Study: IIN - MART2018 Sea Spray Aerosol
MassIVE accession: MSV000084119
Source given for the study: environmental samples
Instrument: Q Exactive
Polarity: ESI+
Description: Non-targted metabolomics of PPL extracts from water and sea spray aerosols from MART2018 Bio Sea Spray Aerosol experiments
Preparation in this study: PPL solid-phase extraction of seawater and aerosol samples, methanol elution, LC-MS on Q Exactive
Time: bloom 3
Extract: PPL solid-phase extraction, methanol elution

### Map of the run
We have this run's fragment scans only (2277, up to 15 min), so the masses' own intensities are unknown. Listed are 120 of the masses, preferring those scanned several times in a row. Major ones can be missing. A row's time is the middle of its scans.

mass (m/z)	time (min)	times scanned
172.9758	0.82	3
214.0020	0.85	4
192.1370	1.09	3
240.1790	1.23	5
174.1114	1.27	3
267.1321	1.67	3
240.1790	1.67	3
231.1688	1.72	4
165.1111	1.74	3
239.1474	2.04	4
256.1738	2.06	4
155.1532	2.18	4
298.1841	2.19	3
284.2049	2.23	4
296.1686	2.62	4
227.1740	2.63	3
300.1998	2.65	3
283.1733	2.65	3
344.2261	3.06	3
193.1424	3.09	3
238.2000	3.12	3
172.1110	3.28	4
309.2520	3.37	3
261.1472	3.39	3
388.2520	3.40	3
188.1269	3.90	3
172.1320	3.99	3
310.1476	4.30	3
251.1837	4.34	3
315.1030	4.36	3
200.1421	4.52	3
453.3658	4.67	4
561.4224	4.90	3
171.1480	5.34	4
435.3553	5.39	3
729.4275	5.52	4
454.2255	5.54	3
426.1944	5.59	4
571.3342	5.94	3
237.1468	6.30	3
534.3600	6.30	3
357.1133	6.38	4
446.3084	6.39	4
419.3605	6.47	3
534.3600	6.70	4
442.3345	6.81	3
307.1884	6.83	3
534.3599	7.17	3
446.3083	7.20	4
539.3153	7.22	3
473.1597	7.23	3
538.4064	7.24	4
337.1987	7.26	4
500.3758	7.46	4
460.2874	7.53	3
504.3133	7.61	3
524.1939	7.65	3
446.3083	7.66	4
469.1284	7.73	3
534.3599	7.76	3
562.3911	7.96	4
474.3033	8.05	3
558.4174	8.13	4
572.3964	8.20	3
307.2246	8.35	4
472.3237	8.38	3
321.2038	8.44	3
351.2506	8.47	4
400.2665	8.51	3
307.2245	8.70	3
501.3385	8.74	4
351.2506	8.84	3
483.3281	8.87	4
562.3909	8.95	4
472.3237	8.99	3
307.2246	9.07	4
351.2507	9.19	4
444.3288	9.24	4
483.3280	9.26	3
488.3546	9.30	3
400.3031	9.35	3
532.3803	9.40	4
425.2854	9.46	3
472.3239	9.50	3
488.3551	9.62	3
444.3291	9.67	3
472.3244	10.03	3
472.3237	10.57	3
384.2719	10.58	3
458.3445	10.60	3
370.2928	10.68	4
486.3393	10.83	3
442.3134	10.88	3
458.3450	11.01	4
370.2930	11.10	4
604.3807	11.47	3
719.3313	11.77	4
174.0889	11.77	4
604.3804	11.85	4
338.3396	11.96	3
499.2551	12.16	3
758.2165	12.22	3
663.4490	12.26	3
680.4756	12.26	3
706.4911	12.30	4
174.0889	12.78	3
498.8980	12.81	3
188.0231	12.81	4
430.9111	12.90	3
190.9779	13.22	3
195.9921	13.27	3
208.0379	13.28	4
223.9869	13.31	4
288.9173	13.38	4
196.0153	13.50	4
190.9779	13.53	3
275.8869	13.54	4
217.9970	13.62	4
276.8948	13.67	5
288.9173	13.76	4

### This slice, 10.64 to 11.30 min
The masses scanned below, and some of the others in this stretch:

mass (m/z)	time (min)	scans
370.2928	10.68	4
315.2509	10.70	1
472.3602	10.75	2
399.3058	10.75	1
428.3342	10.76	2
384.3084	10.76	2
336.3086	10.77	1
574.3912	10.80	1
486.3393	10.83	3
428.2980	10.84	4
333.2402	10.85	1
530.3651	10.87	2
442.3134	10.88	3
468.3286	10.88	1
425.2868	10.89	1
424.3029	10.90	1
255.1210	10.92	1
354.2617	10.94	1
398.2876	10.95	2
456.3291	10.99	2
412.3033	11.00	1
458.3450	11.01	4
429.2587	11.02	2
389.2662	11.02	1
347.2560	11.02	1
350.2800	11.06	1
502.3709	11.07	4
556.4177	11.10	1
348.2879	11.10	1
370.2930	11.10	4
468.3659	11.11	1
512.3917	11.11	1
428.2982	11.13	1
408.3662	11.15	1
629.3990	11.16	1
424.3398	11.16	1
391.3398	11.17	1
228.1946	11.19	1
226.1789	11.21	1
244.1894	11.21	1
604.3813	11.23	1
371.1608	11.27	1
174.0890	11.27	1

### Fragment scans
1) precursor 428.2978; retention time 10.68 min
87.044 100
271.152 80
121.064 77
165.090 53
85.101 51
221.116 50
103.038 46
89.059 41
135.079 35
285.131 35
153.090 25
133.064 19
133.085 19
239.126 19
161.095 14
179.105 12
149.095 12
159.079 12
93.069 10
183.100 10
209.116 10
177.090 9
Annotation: Composition C23H42NO6+; not identified further.
Fragment ions:
- m/z 285.131 C14H21O6+
- m/z 271.152 C14H23O5+
- m/z 239.126 C13H19O4+
- m/z 221.116 C13H17O3+
- m/z 209.116 C12H17O3+
- m/z 183.100 C10H15O3+
- m/z 179.105 C11H15O2+
- m/z 177.090 C11H13O2+
- m/z 165.090 C10H13O2+
- m/z 161.095 C11H13O+
- m/z 159.079 C11H11O+
- m/z 153.090 C9H13O2+
- m/z 149.095 C10H13O+
- m/z 135.079 C9H11O+
- m/z 133.064 C9H9O+
- m/z 121.064 C8H9O+
- m/z 103.038 C4H7O3+
- m/z 93.069 C7H9+
- m/z 87.044 C4H7O2+
- m/z 85.101 C6H13+

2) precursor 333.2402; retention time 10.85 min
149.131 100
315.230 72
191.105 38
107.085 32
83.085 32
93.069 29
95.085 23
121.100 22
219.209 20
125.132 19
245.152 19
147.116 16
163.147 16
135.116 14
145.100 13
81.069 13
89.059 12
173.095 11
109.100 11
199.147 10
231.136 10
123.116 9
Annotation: Composition C21H33O3+; not identified further.
Fragment ions:
- m/z 315.230 C21H31O2+
- m/z 245.152 C16H21O2+
- m/z 231.136 C15H19O2+
- m/z 219.209 C16H27+
- m/z 199.147 C15H19+
- m/z 191.105 C12H15O2+
- m/z 173.095 C12H13O+
- m/z 163.147 C12H19+
- m/z 149.131 C11H17+
- m/z 147.116 C11H15+
- m/z 145.100 C11H13+
- m/z 135.116 C10H15+
- m/z 125.132 C9H17+
- m/z 123.116 C9H15+
- m/z 121.100 C9H13+
- m/z 109.100 C8H13+
- m/z 107.085 C8H11+
- m/z 95.085 C7H11+
- m/z 93.069 C7H9+
- m/z 83.085 C6H11+
- m/z 81.069 C6H9+
Possible structures for C21H32O3 [M+H]+ (probability):
- 32% Demethylincisterol A3, CC(C)C(C)C=CC(C)C1CCC2C3=CC(=O)OC3(O)CCC21C
- 5% Fusariumin C, CCC(C)C(C)C=CC(C)C1CCC2=C(C(=O)O)C(=O)CCC21C
- 63% other

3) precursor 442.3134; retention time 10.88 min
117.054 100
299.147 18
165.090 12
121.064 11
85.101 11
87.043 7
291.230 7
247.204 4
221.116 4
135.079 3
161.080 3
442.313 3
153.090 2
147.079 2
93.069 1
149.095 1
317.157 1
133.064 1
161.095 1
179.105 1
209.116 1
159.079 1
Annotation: Composition C24H44NO6+; not identified further. Likely class: Phenol ethers.
Fragment ions:
- m/z 442.313 C24H44NO6+ (precursor)
- m/z 299.147 C15H23O6+
- m/z 291.230 C19H31O2+
- m/z 247.204 C17H27O+
- m/z 165.090 C10H13O2+
- m/z 121.064 C8H9O+
- m/z 117.054 C5H9O3+
- m/z 87.043 C4H7O2+
- m/z 85.101 C6H13+

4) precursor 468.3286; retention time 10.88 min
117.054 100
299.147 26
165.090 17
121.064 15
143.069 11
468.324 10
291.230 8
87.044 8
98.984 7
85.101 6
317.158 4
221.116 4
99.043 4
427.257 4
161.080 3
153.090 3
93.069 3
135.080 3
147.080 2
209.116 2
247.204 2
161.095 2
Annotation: Composition C26H46NO6+; not identified further. This ion alone may not settle the call.
Fragment ions:
- m/z 468.324 C26H46NO6+ (precursor)
- m/z 299.147 C15H23O6+
- m/z 291.230 C19H31O2+
- m/z 221.116 C13H17O3+
- m/z 165.090 C10H13O2+
- m/z 143.069 C7H11O3+
- m/z 121.064 C8H9O+
- m/z 117.054 C5H9O3+
- m/z 87.044 C4H7O2+
- m/z 85.101 C6H13+

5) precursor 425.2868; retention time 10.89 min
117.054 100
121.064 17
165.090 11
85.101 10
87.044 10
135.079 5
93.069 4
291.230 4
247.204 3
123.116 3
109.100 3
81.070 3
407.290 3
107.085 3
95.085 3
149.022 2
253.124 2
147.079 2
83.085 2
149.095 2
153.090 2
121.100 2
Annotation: Tentatively CCCCCCCCCc1ccc(OCCOCCOCCOCC(=O)OC)cc1 or a related isomer (C24H40O6, [M+H]+).
Fragment ions:
- m/z 291.230 C19H31O2+
- m/z 165.090 C10H13O2+
- m/z 135.079 C9H11O+
- m/z 121.064 C8H9O+
- m/z 117.054 C5H9O3+
- m/z 93.069 C7H9+
- m/z 87.044 C4H7O2+
- m/z 85.101 C6H13+
Possible structures for C24H40O6 [M+H]+ (probability):
- 18% CCCCCCCCCc1ccc(OCCOCCOCCOCC(=O)OC)cc1
- 4% CCCCCCCCCc1ccc(OCCOCCOCCOCCC(=O)O)cc1
- 78% other

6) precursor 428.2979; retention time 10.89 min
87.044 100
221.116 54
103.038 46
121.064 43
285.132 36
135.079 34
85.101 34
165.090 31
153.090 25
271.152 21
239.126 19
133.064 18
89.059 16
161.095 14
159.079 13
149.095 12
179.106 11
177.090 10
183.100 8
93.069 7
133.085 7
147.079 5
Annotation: Composition C23H42NO6+; not identified further.
Fragment ions:
- m/z 285.132 C14H21O6+
- m/z 271.152 C14H23O5+
- m/z 239.126 C13H19O4+
- m/z 221.116 C13H17O3+
- m/z 183.100 C10H15O3+
- m/z 179.106 C11H15O2+
- m/z 177.090 C11H13O2+
- m/z 165.090 C10H13O2+
- m/z 161.095 C11H13O+
- m/z 159.079 C11H11O+
- m/z 153.090 C9H13O2+
- m/z 149.095 C10H13O+
- m/z 147.079 C10H11O+
- m/z 135.079 C9H11O+
- m/z 133.064 C9H9O+
- m/z 121.064 C8H9O+
- m/z 103.038 C4H7O3+
- m/z 93.069 C7H9+
- m/z 87.044 C4H7O2+
- m/z 85.101 C6H13+

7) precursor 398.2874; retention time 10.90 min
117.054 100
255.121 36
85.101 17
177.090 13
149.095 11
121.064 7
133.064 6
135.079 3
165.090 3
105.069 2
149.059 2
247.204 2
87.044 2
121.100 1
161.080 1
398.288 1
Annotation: Composition C22H40NO5+; not identified further. Likely class: Phenol ethers.
Fragment ions:
- m/z 398.288 C22H40NO5+ (precursor)
- m/z 255.121 C13H19O5+
- m/z 177.090 C11H13O2+
- m/z 149.095 C10H13O+
- m/z 133.064 C9H9O+
- m/z 121.064 C8H9O+
- m/z 117.054 C5H9O3+
- m/z 85.101 C6H13+

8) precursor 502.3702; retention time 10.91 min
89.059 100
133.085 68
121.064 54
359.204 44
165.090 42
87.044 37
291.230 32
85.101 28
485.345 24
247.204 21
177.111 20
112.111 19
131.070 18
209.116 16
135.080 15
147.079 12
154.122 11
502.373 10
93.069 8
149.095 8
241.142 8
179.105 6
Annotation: Composition C27H52NO7+; not identified further. Likely class: Benzene and substituted derivatives.
Fragment ions:
- m/z 502.373 C27H52NO7+ (precursor)
- m/z 485.345 C27H49O7+
- m/z 359.204 C18H31O7+
- m/z 247.204 C17H27O+
- m/z 241.142 C13H21O4+
- m/z 209.116 C12H17O3+
- m/z 179.105 C11H15O2+
- m/z 165.090 C10H13O2+
- m/z 154.122 C9H16NO+
- m/z 149.095 C10H13O+
- m/z 147.079 C10H11O+
- m/z 135.080 C9H11O+
- m/z 131.070 C6H11O3+
- m/z 121.064 C8H9O+
- m/z 93.069 C7H9+
- m/z 87.044 C4H7O2+
- m/z 85.101 C6H13+

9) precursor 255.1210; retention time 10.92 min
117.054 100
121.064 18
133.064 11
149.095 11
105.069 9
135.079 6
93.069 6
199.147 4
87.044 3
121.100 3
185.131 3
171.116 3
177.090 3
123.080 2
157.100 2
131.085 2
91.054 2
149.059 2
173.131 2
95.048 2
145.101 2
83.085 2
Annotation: Composition C13H19O5+; not identified further.
Fragment ions:
- m/z 149.095 C10H13O+
- m/z 135.079 C9H11O+
- m/z 133.064 C9H9O+
- m/z 121.064 C8H9O+
- m/z 117.054 C5H9O3+
- m/z 105.069 C8H9+
- m/z 93.069 C7H9+

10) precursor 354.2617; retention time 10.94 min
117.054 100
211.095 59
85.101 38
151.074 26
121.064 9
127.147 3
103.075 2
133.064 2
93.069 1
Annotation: Composition C20H36NO4+; not identified further.
Fragment ions:
- m/z 211.095 C11H15O4+
- m/z 151.074 C9H11O2+
- m/z 121.064 C8H9O+
- m/z 117.054 C5H9O3+
- m/z 85.101 C6H13+

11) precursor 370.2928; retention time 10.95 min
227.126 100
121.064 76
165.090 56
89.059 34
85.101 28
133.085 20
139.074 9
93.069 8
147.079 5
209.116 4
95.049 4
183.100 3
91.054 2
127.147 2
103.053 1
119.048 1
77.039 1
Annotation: Likely formula C21H36O4 ([M+NH4]+, ion C21H40NO4+). Likely class: Phenol ethers.
Fragment ions:
- m/z 227.126 C12H19O4+
- m/z 165.090 C10H13O2+
- m/z 147.079 C10H11O+
- m/z 139.074 C8H11O2+
- m/z 121.064 C8H9O+
- m/z 93.069 C7H9+
- m/z 85.101 C6H13+
Possible structures for C21H36O4 [M+NH4]+ (probability):
- 29% CCCCCCC(C)(C)c1ccc(OCCOCCOCCO)cc1
- 71% other

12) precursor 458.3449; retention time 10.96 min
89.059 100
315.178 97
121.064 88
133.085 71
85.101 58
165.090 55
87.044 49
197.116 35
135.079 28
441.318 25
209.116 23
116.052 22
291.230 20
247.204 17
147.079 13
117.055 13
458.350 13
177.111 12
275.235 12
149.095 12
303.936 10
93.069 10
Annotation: Composition C25H48NO6+; not identified further. Likely class: Benzene and substituted derivatives.
Fragment ions:
- m/z 441.318 C25H45O6+
- m/z 315.178 C16H27O6+
- m/z 247.204 C17H27O+
- m/z 209.116 C12H17O3+
- m/z 197.116 C11H17O3+
- m/z 165.090 C10H13O2+
- m/z 149.095 C10H13O+
- m/z 147.079 C10H11O+
- m/z 135.079 C9H11O+
- m/z 121.064 C8H9O+
- m/z 117.055 C5H9O3+
- m/z 93.069 C7H9+
- m/z 87.044 C4H7O2+
- m/z 85.101 C6H13+

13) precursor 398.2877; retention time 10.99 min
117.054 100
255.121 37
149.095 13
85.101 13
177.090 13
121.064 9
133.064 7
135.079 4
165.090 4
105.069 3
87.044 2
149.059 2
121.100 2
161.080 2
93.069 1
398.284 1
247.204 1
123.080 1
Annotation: Composition C22H40NO5+; not identified further. Likely class: Phenol ethers.
Fragment ions:
- m/z 398.284 C22H40NO5+ (precursor)
- m/z 255.121 C13H19O5+
- m/z 177.090 C11H13O2+
- m/z 149.095 C10H13O+
- m/z 133.064 C9H9O+
- m/z 121.064 C8H9O+
- m/z 117.054 C5H9O3+
- m/z 85.101 C6H13+

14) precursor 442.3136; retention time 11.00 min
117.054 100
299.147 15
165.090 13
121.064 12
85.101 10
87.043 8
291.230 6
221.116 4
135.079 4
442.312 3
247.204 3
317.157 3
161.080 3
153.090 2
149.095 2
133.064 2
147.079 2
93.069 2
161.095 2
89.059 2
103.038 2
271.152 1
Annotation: Comes out with scan 5, and together they fit one molecule, C24H40O6, as [M+H]+ there and [M+NH4]+ here. So this ion is probably C24H44NO6+.
Fragment ions:
- m/z 442.312 C24H44NO6+ (precursor)
- m/z 299.147 C15H23O6+
- m/z 291.230 C19H31O2+
- m/z 221.116 C13H17O3+
- m/z 165.090 C10H13O2+
- m/z 135.079 C9H11O+
- m/z 121.064 C8H9O+
- m/z 117.054 C5H9O3+
- m/z 87.043 C4H7O2+
- m/z 85.101 C6H13+
Possible structures for C24H40O6 [M+NH4]+ (probability):
- 43% CCCCCCCCCc1ccc(OCCOCCOCCOCC(=O)OC)cc1
- 4% CCCCCCC(C)(C)c1ccc(OCCOCCOCCOCC(=O)OC)cc1 (in silico)
- 53% other

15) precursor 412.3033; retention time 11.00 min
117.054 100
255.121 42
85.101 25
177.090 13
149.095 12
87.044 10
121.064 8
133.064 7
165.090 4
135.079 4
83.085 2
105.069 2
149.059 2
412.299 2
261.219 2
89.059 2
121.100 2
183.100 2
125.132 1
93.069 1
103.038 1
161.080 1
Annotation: Composition C23H42NO5+; not identified further.
Fragment ions:
- m/z 412.299 C23H42NO5+ (precursor)
- m/z 255.121 C13H19O5+
- m/z 177.090 C11H13O2+
- m/z 149.095 C10H13O+
- m/z 133.064 C9H9O+
- m/z 121.064 C8H9O+
- m/z 117.054 C5H9O3+
- m/z 87.044 C4H7O2+
- m/z 85.101 C6H13+

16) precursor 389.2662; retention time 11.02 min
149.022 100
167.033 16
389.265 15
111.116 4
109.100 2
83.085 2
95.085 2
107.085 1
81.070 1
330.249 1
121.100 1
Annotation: Composition C24H37O4+; not identified further. Likely class: Benzene and substituted derivatives.
Fragment ions:
- m/z 389.265 C24H37O4+ (precursor)
- m/z 167.033 C8H7O4+
- m/z 149.022 C8H5O3+
- m/z 111.116 C8H15+

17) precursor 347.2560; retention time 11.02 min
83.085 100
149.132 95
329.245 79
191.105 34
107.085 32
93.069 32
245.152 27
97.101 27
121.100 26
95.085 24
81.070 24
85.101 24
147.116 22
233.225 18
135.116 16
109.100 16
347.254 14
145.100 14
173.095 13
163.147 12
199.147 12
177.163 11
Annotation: Composition C22H35O3+; not identified further.
Fragment ions:
- m/z 347.254 C22H35O3+ (precursor)
- m/z 329.245 C22H33O2+
- m/z 245.152 C16H21O2+
- m/z 233.225 C17H29+
- m/z 199.147 C15H19+
- m/z 191.105 C12H15O2+
- m/z 177.163 C13H21+
- m/z 173.095 C12H13O+
- m/z 163.147 C12H19+
- m/z 149.132 C11H17+
- m/z 147.116 C11H15+
- m/z 145.100 C11H13+
- m/z 135.116 C10H15+
- m/z 121.100 C9H13+
- m/z 109.100 C8H13+
- m/z 107.085 C8H11+
- m/z 97.101 C7H13+
- m/z 95.085 C7H11+
- m/z 93.069 C7H9+
- m/z 85.101 C6H13+
- m/z 83.085 C6H11+
- m/z 81.070 C6H9+
Possible structures for C22H34O3 [M+H]+ (probability):
- 28% Demethylincisterol A4, CCC(C=CC(C)C1CCC2C3=CC(=O)OC3(O)CCC21C)C(C)C
- 5% Demethylincisterol A5, CC(=CC(C)C1CCC2C3=CC(=O)OC3(O)CCC21C)C(C)C(C)C
- 67% other

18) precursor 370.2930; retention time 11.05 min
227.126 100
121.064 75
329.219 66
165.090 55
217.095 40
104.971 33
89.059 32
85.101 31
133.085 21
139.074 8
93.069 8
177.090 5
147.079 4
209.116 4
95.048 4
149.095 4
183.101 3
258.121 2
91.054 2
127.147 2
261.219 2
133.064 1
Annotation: Likely formula C21H36O4 ([M+NH4]+, ion C21H40NO4+). Likely class: Phenol ethers.
Fragment ions:
- m/z 227.126 C12H19O4+
- m/z 177.090 C11H13O2+
- m/z 165.090 C10H13O2+
- m/z 147.079 C10H11O+
- m/z 139.074 C8H11O2+
- m/z 121.064 C8H9O+
- m/z 93.069 C7H9+
- m/z 85.101 C6H13+
Possible structures for C21H36O4 [M+NH4]+ (probability):
- 29% CCCCCCC(C)(C)c1ccc(OCCOCCOCCO)cc1
- 71% other

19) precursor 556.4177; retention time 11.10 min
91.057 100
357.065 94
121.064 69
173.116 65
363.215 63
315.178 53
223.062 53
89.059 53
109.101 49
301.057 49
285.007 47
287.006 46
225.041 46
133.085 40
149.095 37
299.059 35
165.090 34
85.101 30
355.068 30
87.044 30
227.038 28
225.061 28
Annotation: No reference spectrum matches. No confident formula. By mass alone: 173.116 C9H17O3+, 165.090 C10H13O2+, 149.095 C10H13O+, 133.085 C6H13O3+, 121.064 C8H9O+, 109.101 C8H13+, 89.059 C4H9O2+, 87.044 C4H7O2+, 85.101 C6H13+.

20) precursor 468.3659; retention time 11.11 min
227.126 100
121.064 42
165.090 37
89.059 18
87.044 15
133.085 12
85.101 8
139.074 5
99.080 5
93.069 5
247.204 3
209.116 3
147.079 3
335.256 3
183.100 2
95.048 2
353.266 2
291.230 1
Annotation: Likely formula C27H46O5 ([M+NH4]+, ion C27H50NO5+). Likely class: Benzene and substituted derivatives.
Fragment ions:
- m/z 227.126 C12H19O4+
- m/z 165.090 C10H13O2+
- m/z 139.074 C8H11O2+
- m/z 121.064 C8H9O+
- m/z 99.080 C6H11O+
- m/z 93.069 C7H9+
- m/z 87.044 C4H7O2+
- m/z 85.101 C6H13+

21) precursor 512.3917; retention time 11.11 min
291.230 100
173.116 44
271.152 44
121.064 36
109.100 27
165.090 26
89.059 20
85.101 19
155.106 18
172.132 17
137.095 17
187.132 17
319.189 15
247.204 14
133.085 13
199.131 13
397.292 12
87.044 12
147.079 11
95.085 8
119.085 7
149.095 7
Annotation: Tentative composition C29H54NO6+.
Fragment ions:
- m/z 397.292 C23H41O5+
- m/z 291.230 C19H31O2+
- m/z 271.152 C14H23O5+
- m/z 247.204 C17H27O+
- m/z 199.131 C11H19O3+
- m/z 187.132 C10H19O3+
- m/z 173.116 C9H17O3+
- m/z 172.132 C9H18NO2+
- m/z 165.090 C10H13O2+
- m/z 155.106 C9H15O2+
- m/z 149.095 C10H13O+
- m/z 147.079 C10H11O+
- m/z 137.095 C9H13O+
- m/z 121.064 C8H9O+
- m/z 119.085 C9H11+
- m/z 109.100 C8H13+
- m/z 95.085 C7H11+
- m/z 87.044 C4H7O2+
- m/z 85.101 C6H13+

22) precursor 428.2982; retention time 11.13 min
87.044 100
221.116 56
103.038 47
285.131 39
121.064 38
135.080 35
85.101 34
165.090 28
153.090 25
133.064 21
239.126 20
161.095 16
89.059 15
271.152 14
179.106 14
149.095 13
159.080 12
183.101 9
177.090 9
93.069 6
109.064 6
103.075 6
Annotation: Composition C23H42NO6+; not identified further.
Fragment ions:
- m/z 285.131 C14H21O6+
- m/z 271.152 C14H23O5+
- m/z 239.126 C13H19O4+
- m/z 221.116 C13H17O3+
- m/z 183.101 C10H15O3+
- m/z 179.106 C11H15O2+
- m/z 177.090 C11H13O2+
- m/z 165.090 C10H13O2+
- m/z 161.095 C11H13O+
- m/z 159.080 C11H11O+
- m/z 153.090 C9H13O2+
- m/z 149.095 C10H13O+
- m/z 135.080 C9H11O+
- m/z 133.064 C9H9O+
- m/z 121.064 C8H9O+
- m/z 109.064 C7H9O+
- m/z 103.075 C5H11O2+
- m/z 103.038 C4H7O3+
- m/z 93.069 C7H9+
- m/z 87.044 C4H7O2+
- m/z 85.101 C6H13+

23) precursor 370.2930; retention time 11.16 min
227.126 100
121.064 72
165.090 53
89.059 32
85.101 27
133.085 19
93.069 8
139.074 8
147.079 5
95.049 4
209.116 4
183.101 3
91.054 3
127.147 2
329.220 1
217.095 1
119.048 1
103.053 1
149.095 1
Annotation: Likely formula C21H36O4 ([M+NH4]+, ion C21H40NO4+). Likely class: Phenol ethers.
Fragment ions:
- m/z 227.126 C12H19O4+
- m/z 165.090 C10H13O2+
- m/z 147.079 C10H11O+
- m/z 139.074 C8H11O2+
- m/z 121.064 C8H9O+
- m/z 95.049 C6H7O+
- m/z 93.069 C7H9+
- m/z 85.101 C6H13+
Possible structures for C21H36O4 [M+NH4]+ (probability):
- 29% CCCCCCC(C)(C)c1ccc(OCCOCCOCCO)cc1
- 71% other

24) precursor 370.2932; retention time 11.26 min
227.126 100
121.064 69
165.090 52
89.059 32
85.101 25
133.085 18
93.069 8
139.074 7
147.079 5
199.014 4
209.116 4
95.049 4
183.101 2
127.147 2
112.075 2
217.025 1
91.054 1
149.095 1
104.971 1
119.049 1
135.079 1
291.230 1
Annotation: Likely formula C21H36O4 ([M+NH4]+, ion C21H40NO4+). Likely class: Phenol ethers.
Fragment ions:
- m/z 227.126 C12H19O4+
- m/z 165.090 C10H13O2+
- m/z 147.079 C10H11O+
- m/z 139.074 C8H11O2+
- m/z 121.064 C8H9O+
- m/z 93.069 C7H9+
- m/z 85.101 C6H13+
Possible structures for C21H36O4 [M+NH4]+ (probability):
- 29% CCCCCCC(C)(C)c1ccc(OCCOCCOCCO)cc1
- 71% other

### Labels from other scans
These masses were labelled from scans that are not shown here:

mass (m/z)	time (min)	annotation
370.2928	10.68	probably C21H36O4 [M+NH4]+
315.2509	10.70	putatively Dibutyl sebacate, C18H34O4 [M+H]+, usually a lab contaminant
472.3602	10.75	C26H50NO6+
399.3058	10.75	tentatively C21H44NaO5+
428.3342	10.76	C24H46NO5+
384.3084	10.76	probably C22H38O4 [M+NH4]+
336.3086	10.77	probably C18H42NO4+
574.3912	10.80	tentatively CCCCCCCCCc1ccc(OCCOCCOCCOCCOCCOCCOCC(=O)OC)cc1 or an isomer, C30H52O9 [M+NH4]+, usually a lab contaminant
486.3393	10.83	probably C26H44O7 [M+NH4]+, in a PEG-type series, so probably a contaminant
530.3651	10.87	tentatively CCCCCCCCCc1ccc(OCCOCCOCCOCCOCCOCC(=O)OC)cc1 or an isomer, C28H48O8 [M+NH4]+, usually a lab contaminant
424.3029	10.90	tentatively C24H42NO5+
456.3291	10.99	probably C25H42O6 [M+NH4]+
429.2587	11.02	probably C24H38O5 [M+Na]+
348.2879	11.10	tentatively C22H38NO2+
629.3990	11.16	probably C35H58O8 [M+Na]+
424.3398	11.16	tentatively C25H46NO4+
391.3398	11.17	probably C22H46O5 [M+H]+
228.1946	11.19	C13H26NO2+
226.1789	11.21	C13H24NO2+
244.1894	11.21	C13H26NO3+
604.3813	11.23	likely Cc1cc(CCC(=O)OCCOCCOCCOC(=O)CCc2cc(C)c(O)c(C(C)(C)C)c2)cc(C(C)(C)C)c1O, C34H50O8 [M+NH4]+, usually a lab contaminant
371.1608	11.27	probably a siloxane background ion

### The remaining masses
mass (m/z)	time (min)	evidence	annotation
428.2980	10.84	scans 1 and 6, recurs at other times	C23H42NO6+ (perhaps background, or a peak's tail)
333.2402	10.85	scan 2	C21H33O3+
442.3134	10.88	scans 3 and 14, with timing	probably [M+NH4]+ of the molecule that gives 425.2868 (tentatively CCCCCCCCCc1ccc(OCCOCCOCCOCC(=O)OC)cc1 or an isomer), usually a lab contaminant
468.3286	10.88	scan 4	probably C26H46NO6+
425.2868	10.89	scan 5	tentatively CCCCCCCCCc1ccc(OCCOCCOCCOCC(=O)OC)cc1 or an isomer, C24H40O6 [M+H]+, usually a lab contaminant
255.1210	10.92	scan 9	C13H19O5+
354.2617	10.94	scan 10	C20H36NO4+, in a PEG-type series, so probably a contaminant
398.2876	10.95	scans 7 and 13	C22H40NO5+, in a PEG-type series, so probably a contaminant
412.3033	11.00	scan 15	C23H42NO5+
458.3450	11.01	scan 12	C25H48NO6+
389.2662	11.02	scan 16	C24H37O4+
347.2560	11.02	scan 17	C22H35O3+
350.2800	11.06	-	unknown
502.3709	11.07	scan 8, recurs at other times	C27H52NO7+ (perhaps background, or a peak's tail)
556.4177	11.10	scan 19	unknown
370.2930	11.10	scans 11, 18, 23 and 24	probably C21H36O4 [M+NH4]+
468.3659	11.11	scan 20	probably C27H46O5 [M+NH4]+
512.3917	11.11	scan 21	tentatively C29H54NO6+
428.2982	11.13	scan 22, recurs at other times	C23H42NO6+ (perhaps background, or a peak's tail)
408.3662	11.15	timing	probably [M+NH4]+ of the molecule that gives 391.3398 (C22H46O5)
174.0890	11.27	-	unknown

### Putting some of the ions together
- At 10.89 min, 2 masses probably come from one molecule, tentatively CCCCCCCCCc1ccc(OCCOCCOCCOCC(=O)OC)cc1 or an isomer (C24H40O6), usually a lab contaminant: 425.2868 [M+H]+ and 442.3134 [M+NH4]+.
- At 11.17 min, 2 masses probably come from one molecule, C22H46O5: 391.3398 [M+H]+ and 408.3662 [M+NH4]+.